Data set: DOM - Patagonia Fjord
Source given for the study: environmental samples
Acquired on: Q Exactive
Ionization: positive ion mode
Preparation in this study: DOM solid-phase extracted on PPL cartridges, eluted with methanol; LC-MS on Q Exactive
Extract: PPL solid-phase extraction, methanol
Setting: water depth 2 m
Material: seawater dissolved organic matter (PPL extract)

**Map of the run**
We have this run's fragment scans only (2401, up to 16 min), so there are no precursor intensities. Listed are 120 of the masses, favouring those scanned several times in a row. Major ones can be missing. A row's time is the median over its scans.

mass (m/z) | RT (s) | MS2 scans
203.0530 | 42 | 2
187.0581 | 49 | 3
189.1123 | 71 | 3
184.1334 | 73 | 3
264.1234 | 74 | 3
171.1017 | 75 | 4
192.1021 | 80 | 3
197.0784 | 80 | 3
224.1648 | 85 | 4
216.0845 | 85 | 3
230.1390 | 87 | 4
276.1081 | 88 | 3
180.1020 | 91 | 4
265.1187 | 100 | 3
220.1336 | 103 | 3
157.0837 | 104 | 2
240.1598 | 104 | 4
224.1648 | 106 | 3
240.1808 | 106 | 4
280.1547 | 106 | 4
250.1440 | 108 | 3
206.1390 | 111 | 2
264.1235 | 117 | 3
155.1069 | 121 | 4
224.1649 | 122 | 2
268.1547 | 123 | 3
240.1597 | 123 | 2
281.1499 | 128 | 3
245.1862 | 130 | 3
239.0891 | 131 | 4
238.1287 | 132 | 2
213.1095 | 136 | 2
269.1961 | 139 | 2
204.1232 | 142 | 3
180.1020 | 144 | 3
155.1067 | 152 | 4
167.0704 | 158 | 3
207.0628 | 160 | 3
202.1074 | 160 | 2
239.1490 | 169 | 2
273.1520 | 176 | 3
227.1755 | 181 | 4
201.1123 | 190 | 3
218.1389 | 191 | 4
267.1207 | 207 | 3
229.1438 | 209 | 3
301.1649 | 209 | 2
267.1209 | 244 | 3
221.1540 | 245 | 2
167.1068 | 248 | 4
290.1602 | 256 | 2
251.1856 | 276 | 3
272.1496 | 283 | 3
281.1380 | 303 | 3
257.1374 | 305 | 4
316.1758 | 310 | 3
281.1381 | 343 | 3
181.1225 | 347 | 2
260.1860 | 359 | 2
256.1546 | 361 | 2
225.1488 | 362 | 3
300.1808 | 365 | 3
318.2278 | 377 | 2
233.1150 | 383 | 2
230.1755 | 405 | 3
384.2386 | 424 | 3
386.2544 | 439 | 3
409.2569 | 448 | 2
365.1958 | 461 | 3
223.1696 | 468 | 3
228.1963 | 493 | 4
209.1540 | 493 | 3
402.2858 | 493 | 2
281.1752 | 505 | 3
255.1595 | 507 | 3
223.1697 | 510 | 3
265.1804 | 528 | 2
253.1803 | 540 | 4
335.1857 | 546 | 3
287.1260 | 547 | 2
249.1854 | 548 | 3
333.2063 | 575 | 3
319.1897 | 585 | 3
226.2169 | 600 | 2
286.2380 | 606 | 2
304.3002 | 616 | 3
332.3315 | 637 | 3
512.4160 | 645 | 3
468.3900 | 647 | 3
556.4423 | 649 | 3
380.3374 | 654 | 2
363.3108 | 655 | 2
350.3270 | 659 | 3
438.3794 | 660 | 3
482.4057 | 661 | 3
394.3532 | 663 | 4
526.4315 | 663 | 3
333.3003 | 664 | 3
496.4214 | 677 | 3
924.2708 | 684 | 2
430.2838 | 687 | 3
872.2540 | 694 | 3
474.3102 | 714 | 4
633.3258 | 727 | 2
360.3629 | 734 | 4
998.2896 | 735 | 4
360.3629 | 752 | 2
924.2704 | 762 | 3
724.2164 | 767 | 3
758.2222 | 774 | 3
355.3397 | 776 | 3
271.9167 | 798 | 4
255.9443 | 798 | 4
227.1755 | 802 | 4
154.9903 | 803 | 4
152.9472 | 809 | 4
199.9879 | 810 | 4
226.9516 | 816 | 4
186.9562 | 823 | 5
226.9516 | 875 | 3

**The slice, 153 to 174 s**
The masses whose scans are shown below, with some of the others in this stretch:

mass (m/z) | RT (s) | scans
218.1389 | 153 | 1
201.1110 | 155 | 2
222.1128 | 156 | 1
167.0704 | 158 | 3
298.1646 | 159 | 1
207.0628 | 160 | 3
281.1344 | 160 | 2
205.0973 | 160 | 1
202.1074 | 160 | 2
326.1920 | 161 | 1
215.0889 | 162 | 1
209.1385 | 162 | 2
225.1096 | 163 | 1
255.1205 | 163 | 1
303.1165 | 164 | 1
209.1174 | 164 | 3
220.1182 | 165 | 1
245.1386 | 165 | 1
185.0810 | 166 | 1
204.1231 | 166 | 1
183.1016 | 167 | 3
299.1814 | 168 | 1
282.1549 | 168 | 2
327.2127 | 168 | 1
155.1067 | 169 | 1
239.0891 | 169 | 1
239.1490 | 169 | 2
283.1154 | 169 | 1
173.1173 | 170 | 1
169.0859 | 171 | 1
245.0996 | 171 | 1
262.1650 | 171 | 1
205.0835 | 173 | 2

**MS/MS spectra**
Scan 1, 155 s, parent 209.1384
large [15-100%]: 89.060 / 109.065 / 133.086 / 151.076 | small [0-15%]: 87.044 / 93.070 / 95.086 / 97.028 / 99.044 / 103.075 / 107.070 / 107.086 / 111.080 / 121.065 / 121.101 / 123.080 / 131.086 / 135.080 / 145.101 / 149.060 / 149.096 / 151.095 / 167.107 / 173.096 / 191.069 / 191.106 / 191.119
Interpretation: Ion C9H21O5+, likely [M+H]+ of C9H20O5; structure open. Confidence 0.97.
Assigned peaks:
89.060 = C4H9O2+
99.044 = C5H7O2+
103.075 = C5H11O2+
107.086 = C8H11+
109.065 = C7H9O+
111.080 = C7H11O+

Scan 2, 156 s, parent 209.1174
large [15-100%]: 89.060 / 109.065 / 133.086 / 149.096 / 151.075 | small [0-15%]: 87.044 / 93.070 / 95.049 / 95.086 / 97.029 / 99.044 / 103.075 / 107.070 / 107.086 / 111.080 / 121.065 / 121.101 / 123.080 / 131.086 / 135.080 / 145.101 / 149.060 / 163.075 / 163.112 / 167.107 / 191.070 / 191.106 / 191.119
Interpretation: Composition C12H17O3+; not identified further. A better scan would help confirm this. Confidence 0.97.
Assigned peaks:
93.070 = C7H9+
97.029 = C5H5O2+
99.044 = C5H7O2+
103.075 = C5H11O2+
107.086 = C8H11+
109.065 = C7H9O+
111.080 = C7H11O+
121.065 = C8H9O+
131.086 = C10H11+
149.060 = C9H9O2+
151.075 = C9H11O2+
163.075 = C10H11O2+
167.107 = C10H15O2+
191.106 = C12H15O2+

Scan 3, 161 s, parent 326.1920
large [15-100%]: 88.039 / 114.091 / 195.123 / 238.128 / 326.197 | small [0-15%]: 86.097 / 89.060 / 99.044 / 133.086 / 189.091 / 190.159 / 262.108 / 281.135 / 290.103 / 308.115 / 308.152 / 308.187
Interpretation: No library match. No confident formula. Low-mass fragments fit 114.091 C6H12NO+, 89.060 C4H9O2+, 88.039 C3H6NO2+, 86.097 C5H12N+.

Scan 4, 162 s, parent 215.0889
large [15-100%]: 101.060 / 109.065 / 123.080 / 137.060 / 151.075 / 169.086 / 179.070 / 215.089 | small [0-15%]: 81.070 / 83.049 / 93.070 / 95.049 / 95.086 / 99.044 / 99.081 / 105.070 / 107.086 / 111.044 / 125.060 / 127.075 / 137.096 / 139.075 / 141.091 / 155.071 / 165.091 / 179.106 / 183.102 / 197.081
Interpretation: Best ion formula, uncertain: C8H16NaO5+. The call may need more than this one scan. Confidence 0.74.
Assigned peaks:
81.070 = C6H9+
83.049 = C5H7O+
93.070 = C7H9+
95.049 = C6H7O+
95.086 = C7H11+
99.044 = C5H7O2+
99.081 = C6H11O+
101.060 = C5H9O2+
105.070 = C8H9+
107.086 = C8H11+
109.065 = C7H9O+
111.044 = C6H7O2+
125.060 = C7H9O2+
127.075 = C7H11O2+
137.060 = C8H9O2+
139.075 = C8H11O2+
141.091 = C8H13O2+
155.071 = C8H11O3+
215.089 = precursor

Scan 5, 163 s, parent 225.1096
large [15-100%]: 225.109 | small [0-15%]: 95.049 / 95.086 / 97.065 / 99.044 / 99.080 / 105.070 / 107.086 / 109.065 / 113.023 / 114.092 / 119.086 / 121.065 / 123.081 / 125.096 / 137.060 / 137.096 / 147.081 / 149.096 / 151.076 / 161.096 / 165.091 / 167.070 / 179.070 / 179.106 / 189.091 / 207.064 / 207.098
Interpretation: Ion C10H18NaO4+, likely [M+Na]+ of C10H18O4; structure open. A better scan would help confirm this. Confidence 0.74.
Assigned peaks:
95.049 = C6H7O+
95.086 = C7H11+
97.065 = C6H9O+
99.044 = C5H7O2+
99.080 = C6H11O+
105.070 = C8H9+
107.086 = C8H11+
109.065 = C7H9O+
113.023 = C5H5O3+
119.086 = C9H11+
121.065 = C8H9O+
125.096 = C8H13O+
137.060 = C8H9O2+
137.096 = C9H13O+
147.081 = C10H11O+
151.076 = C9H11O2+
165.091 = C10H13O2+
225.109 = precursor

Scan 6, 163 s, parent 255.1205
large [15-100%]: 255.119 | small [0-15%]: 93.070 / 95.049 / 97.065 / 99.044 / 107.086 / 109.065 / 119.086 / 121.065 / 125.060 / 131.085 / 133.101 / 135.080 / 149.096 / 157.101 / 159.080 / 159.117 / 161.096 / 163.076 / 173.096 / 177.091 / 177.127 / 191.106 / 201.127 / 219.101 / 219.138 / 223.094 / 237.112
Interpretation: Best ion formula, uncertain: C11H20NaO5+. The call may need more than this one scan. Confidence 0.62.
Assigned peaks:
93.070 = C7H9+
95.049 = C6H7O+
97.065 = C6H9O+
99.044 = C5H7O2+
107.086 = C8H11+
109.065 = C7H9O+
119.086 = C9H11+
121.065 = C8H9O+
125.060 = C7H9O2+
131.085 = C10H11+
159.080 = C11H11O+
161.096 = C11H13O+
163.076 = C10H11O2+
177.091 = C11H13O2+
223.094 = C10H16NaO4+
255.119 = precursor

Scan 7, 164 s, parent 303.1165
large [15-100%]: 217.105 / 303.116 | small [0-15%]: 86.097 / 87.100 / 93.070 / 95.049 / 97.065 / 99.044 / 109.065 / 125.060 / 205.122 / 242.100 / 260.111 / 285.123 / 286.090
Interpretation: Ion C10H20N2NaO7+, likely [M+Na]+ of C10H20N2O7; structure open. Another ion of the same compound would help confirm this. Confidence 0.90.
Assigned peaks:
86.097 = C5H12N+
95.049 = C6H7O+
99.044 = C5H7O2+
109.065 = C7H9O+
217.105 = C8H18NaO5+
242.100 = C9H17NNaO5+
260.111 = C9H19NNaO6+
286.090 = C10H17NNaO7+
303.116 = precursor

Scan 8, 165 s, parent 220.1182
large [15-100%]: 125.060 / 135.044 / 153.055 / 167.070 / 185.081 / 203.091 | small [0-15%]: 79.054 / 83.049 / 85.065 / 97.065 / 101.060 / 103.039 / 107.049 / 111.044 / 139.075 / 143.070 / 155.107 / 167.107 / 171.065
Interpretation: Ion C9H18NO5+, likely [M+NH4]+ of C9H14O5; structure open. Confidence 0.98.
Assigned peaks:
79.054 = C6H7+
85.065 = C5H9O+
97.065 = C6H9O+
101.060 = C5H9O2+
107.049 = C7H7O+
125.060 = C7H9O2+
135.044 = C8H7O2+
139.075 = C8H11O2+
143.070 = C7H11O3+
153.055 = C8H9O3+
167.070 = C9H11O3+
185.081 = C9H13O4+
203.091 = C9H15O5+

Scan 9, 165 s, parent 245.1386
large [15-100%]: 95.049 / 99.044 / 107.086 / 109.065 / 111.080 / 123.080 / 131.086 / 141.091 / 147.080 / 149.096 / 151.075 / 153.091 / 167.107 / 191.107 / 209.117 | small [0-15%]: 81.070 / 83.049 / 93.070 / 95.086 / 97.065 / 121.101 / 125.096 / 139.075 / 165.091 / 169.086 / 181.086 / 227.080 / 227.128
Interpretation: Ion C12H21O5+, likely [M+H]+ of C12H20O5; structure open. Confidence 0.83.
Assigned peaks:
81.070 = C6H9+
83.049 = C5H7O+
93.070 = C7H9+
95.049 = C6H7O+
95.086 = C7H11+
97.065 = C6H9O+
99.044 = C5H7O2+
107.086 = C8H11+
109.065 = C7H9O+
111.080 = C7H11O+
125.096 = C8H13O+
131.086 = C10H11+
139.075 = C8H11O2+
141.091 = C8H13O2+
147.080 = C10H11O+
151.075 = C9H11O2+
153.091 = C9H13O2+
165.091 = C10H13O2+
167.107 = C10H15O2+
169.086 = C9H13O3+
181.086 = C10H13O3+
191.107 = C12H15O2+
209.117 = C12H17O3+
227.128 = C12H19O4+

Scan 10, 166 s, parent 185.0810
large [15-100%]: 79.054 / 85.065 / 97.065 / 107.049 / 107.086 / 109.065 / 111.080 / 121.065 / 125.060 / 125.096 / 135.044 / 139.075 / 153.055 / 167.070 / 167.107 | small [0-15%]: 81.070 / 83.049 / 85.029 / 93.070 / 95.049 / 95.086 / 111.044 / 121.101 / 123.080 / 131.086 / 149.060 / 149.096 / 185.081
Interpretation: Appears at about the same time as scan 8, and the two masses fit one molecule, C9H14O5, as [M+NH4]+ there and [M+H-H2O]+ here. That would make the ion C9H13O4+.
Assigned peaks:
79.054 = C6H7+
81.070 = C6H9+
83.049 = C5H7O+
85.029 = C4H5O2+
85.065 = C5H9O+
93.070 = C7H9+
95.049 = C6H7O+
95.086 = C7H11+
97.065 = C6H9O+
107.049 = C7H7O+
107.086 = C8H11+
109.065 = C7H9O+
111.044 = C6H7O2+
111.080 = C7H11O+
121.065 = C8H9O+
125.060 = C7H9O2+
135.044 = C8H7O2+
139.075 = C8H11O2+
149.060 = C9H9O2+
153.055 = C8H9O3+
167.070 = C9H11O3+
185.081 = precursor

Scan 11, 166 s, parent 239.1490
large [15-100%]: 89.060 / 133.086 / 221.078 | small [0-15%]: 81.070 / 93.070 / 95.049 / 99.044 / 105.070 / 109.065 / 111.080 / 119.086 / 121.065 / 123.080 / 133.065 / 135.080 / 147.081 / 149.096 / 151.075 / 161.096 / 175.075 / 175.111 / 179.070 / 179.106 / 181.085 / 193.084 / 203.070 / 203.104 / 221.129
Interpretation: Likely pentaethylene glycol, OCCOCCOCCOCCOCCO (C10H22O6, [M+H]+). Confidence 0.83. Likely class: Organooxygen compounds.
Assigned peaks:
81.070 = C6H9+
89.060 = C4H9O2+
95.049 = C6H7O+
99.044 = C5H7O2+
105.070 = C8H9+
109.065 = C7H9O+
111.080 = C7H11O+
121.065 = C8H9O+
151.075 = C9H11O2+
Structure candidates for C10H22O6 [M+H]+, most likely first:
pentaethylene glycol, OCCOCCOCCOCCOCCO (83%)
not listed (17%)

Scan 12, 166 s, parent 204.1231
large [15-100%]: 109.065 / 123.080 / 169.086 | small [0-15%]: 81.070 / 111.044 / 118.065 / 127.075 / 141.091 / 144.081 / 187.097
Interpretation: Composition C9H18NO4+; not identified further. Confidence 1.00.
Assigned peaks:
81.070 = C6H9+
109.065 = C7H9O+
111.044 = C6H7O2+
127.075 = C7H11O2+
141.091 = C8H13O2+
169.086 = C9H13O3+

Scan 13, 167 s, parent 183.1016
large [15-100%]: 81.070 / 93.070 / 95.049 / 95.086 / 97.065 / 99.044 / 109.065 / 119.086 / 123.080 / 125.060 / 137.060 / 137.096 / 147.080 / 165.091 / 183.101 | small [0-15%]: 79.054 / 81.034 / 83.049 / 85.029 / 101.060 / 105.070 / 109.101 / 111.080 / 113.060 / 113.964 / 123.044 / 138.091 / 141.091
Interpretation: Composition C10H15O3+; not identified further. Confidence 1.00.
Assigned peaks:
79.054 = C6H7+
81.034 = C5H5O+
81.070 = C6H9+
83.049 = C5H7O+
85.029 = C4H5O2+
93.070 = C7H9+
95.049 = C6H7O+
95.086 = C7H11+
97.065 = C6H9O+
99.044 = C5H7O2+
101.060 = C5H9O2+
105.070 = C8H9+
109.065 = C7H9O+
109.101 = C8H13+
111.080 = C7H11O+
113.060 = C6H9O2+
119.086 = C9H11+
123.044 = C7H7O2+
125.060 = C7H9O2+
137.060 = C8H9O2+
137.096 = C9H13O+
141.091 = C8H13O2+
147.080 = C10H11O+
165.091 = C10H13O2+
183.101 = precursor

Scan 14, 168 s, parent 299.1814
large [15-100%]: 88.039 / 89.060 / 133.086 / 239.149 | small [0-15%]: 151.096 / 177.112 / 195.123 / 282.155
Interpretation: Likely NC(=O)OCCOCCOCCOCCOCCO (C11H23NO7, [M+NH4]+). Confidence 0.74.
Assigned peaks:
88.039 = C3H6NO2+
89.060 = C4H9O2+
151.096 = C6H15O4+
177.112 = C8H17O4+
239.149 = C10H23O6+
282.155 = C11H24NO7+
Structure candidates for C11H23NO7 [M+NH4]+, most likely first:
NC(=O)OCCOCCOCCOCCOCCO (74%)
not listed (26%)

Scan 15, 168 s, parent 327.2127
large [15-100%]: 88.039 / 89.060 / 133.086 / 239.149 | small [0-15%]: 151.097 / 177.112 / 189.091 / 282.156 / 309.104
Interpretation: Ion C13H31N2O7+, likely [M+NH4]+ of C13H27NO7; structure open. Confidence 0.79.
Assigned peaks:
88.039 = C3H6NO2+
89.060 = C4H9O2+
177.112 = C8H17O4+
239.149 = C10H23O6+
282.156 = C11H24NO7+

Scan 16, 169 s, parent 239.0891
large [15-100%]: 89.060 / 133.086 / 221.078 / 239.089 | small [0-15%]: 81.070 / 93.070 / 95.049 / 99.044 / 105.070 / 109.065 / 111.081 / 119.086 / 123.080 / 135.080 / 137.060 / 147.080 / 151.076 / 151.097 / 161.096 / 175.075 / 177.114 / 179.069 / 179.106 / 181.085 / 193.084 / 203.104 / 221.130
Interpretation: Ion C10H16NaO5+, likely [M+Na]+ of C10H16O5; structure open. Confidence 0.93.
Assigned peaks:
89.060 = C4H9O2+
99.044 = C5H7O2+
109.065 = C7H9O+
111.081 = C7H11O+
193.084 = C9H14NaO3+
221.078 = C10H14NaO4+
239.089 = precursor

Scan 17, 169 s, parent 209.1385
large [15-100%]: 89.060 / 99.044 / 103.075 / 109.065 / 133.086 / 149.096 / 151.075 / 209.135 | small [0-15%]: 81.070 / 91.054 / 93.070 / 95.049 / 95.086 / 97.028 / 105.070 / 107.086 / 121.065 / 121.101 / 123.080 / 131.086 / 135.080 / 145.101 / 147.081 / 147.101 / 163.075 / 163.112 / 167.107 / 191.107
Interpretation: [M+H]+ of C9H20O5; a weak lead is COCCOCCOCCOCCO or something close to it. Confidence 0.51.
Assigned peaks:
89.060 = C4H9O2+
93.070 = C7H9+
95.086 = C7H11+
97.028 = C5H5O2+
99.044 = C5H7O2+
103.075 = C5H11O2+
105.070 = C8H9+
107.086 = C8H11+
109.065 = C7H9O+
147.101 = C7H15O3+
Structure candidates for C9H20O5 [M+H]+, most likely first:
COCCOCCOCCOCCO (42%)
not listed (58%)

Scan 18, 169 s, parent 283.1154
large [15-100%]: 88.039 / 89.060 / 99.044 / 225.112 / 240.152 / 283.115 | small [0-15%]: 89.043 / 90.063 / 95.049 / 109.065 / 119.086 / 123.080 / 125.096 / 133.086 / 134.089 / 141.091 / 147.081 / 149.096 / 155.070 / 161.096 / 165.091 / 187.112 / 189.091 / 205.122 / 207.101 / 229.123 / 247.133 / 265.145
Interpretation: Best ion formula, uncertain: C12H20NaO6+. Another ion of the same compound would help confirm this. Confidence 0.78.
Assigned peaks:
89.060 = C4H9O2+
95.049 = C6H7O+
99.044 = C5H7O2+
109.065 = C7H9O+
119.086 = C9H11+
125.096 = C8H13O+
141.091 = C8H13O2+
147.081 = C10H11O+
155.070 = C8H11O3+
161.096 = C11H13O+
165.091 = C10H13O2+
189.091 = C12H13O2+
207.101 = C12H15O3+
225.112 = C12H17O4+
283.115 = precursor

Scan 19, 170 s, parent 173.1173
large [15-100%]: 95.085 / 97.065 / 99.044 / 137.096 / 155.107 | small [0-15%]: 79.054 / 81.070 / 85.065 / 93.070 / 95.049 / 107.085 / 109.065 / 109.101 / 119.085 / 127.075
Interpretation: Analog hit: gamma-Decalactone | CCCCCCC1CCC(=O)O1 | [M+H]+ | delta +1.9793 | +O -CH2. (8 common, 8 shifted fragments) That gives C9H16O3 ([M+H]+). The scaffold is a hypothesis.
Assigned peaks:
79.054 = C6H7+
81.070 = C6H9+
85.065 = C5H9O+
93.070 = C7H9+
95.049 = C6H7O+
95.085 = C7H11+
97.065 = C6H9O+
99.044 = C5H7O2+
107.085 = C8H11+
109.065 = C7H9O+
109.101 = C8H13+
119.085 = C9H11+
127.075 = C7H11O2+
137.096 = C9H13O+
155.107 = C9H15O2+

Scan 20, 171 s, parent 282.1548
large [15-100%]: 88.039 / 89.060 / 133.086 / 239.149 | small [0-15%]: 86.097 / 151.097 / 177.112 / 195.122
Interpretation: Elutes with scan 14, and together they fit one molecule, C11H23NO7, as [M+NH4]+ there and [M+H]+ here. The ion is then C11H24NO7+.
Assigned peaks:
88.039 = C3H6NO2+
89.060 = C4H9O2+
151.097 = C6H15O4+
177.112 = C8H17O4+
195.122 = C8H19O5+
239.149 = C10H23O6+

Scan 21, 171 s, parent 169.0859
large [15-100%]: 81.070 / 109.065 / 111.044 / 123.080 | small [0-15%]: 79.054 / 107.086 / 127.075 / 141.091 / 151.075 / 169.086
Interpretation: Composition C9H13O3+; not identified further. Confidence 1.00.
Assigned peaks:
79.054 = C6H7+
81.070 = C6H9+
107.086 = C8H11+
109.065 = C7H9O+
111.044 = C6H7O2+
141.091 = C8H13O2+
151.075 = C9H11O2+
169.086 = precursor

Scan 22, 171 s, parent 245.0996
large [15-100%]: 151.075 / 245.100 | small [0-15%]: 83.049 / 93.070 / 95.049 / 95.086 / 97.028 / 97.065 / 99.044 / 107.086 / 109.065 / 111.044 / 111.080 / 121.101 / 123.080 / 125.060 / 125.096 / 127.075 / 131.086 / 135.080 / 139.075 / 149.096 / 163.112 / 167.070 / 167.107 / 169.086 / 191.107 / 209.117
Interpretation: Ion C9H18NaO6+, likely [M+Na]+ of C9H18O6; structure open. Another ion of the same compound would help confirm this. Confidence 0.87.
Assigned peaks:
83.049 = C5H7O+
93.070 = C7H9+
95.049 = C6H7O+
95.086 = C7H11+
97.028 = C5H5O2+
97.065 = C6H9O+
99.044 = C5H7O2+
107.086 = C8H11+
109.065 = C7H9O+
111.044 = C6H7O2+
111.080 = C7H11O+
125.060 = C7H9O2+
125.096 = C8H13O+
127.075 = C7H11O2+
139.075 = C8H11O2+
151.075 = C9H11O2+
167.070 = C9H11O3+
169.086 = C9H13O3+
245.100 = precursor

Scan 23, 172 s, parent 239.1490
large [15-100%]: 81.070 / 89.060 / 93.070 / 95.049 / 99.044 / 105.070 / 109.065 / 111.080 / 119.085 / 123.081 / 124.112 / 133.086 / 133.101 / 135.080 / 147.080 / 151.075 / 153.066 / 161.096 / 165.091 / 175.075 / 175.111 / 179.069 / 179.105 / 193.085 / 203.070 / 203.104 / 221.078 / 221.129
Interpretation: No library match. No confident formula. Low-mass fragments fit 153.066 C7H9N2O2+, 124.112 C8H14N+, 89.060 C4H9O2+. Possible markers: 89.060 (polyethylene glycol unit).

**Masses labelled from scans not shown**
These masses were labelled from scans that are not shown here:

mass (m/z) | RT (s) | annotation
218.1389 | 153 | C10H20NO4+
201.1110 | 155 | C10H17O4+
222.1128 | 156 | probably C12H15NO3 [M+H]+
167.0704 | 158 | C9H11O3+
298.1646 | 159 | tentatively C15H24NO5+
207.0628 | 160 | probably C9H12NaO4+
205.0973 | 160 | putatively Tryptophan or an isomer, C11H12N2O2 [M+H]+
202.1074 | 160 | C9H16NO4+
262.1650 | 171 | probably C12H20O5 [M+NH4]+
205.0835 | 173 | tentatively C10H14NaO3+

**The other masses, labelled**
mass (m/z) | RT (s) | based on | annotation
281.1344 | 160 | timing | probably [M+H]+ of the molecule that gives 303.1165 (C10H20N2O7)
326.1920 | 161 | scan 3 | unknown
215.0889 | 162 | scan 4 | tentatively C8H16NaO5+
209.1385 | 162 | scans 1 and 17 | tentatively COCCOCCOCCOCCO or an isomer, C9H20O5 [M+H]+, usually a lab contaminant
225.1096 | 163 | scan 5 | probably C10H18O4 [M+Na]+
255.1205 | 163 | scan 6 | tentatively C11H20NaO5+
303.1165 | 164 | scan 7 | probably C10H20N2O7 [M+Na]+
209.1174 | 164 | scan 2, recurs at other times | probably C12H17O3+ (perhaps background, or a peak's tail)
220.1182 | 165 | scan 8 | probably C9H14O5 [M+NH4]+
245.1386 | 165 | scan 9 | probably C12H20O5 [M+H]+
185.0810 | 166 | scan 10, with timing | probably [M+H-H2O]+ of the molecule that gives 220.1182 (C9H14O5)
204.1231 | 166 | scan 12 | C9H18NO4+
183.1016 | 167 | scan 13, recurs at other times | C10H15O3+ (perhaps background, or a peak's tail)
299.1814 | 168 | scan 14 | likely NC(=O)OCCOCCOCCOCCOCCO, C11H23NO7 [M+NH4]+, usually a lab contaminant
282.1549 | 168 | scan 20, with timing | probably [M+H]+ of the molecule that gives 299.1814 (likely NC(=O)OCCOCCOCCOCCOCCO), usually a lab contaminant
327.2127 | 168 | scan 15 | probably C13H27NO7 [M+NH4]+
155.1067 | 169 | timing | probably [M+H-H2O]+ of the molecule that gives 173.1173 (C9H16O3)
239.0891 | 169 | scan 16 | probably C10H16O5 [M+Na]+
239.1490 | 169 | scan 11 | likely pentaethylene glycol, C10H22O6 [M+H]+, usually a lab contaminant
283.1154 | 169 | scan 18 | tentatively C12H20NaO6+
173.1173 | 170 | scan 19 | probably C9H16O3 [M+H]+
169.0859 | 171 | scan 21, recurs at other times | C9H13O3+ (perhaps background, or a peak's tail)
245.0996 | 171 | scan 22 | probably C9H18O6 [M+Na]+

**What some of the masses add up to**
- At 164 s, 2 masses probably come from one molecule, C10H20N2O7: 303.1165 [M+Na]+ and 281.1344 [M+H]+.
- At 165 s, 2 masses probably come from one molecule, C9H14O5: 220.1182 [M+NH4]+ and 185.0810 [M+H-H2O]+.
- At 168 s, 2 masses probably come from one molecule, likely NC(=O)OCCOCCOCCOCCOCCO (C11H23NO7), usually a lab contaminant: 299.1814 [M+NH4]+ and 282.1549 [M+H]+.
- At 170 s, 2 masses probably come from one molecule, C9H16O3: 173.1173 [M+H]+ and 155.1067 [M+H-H2O]+.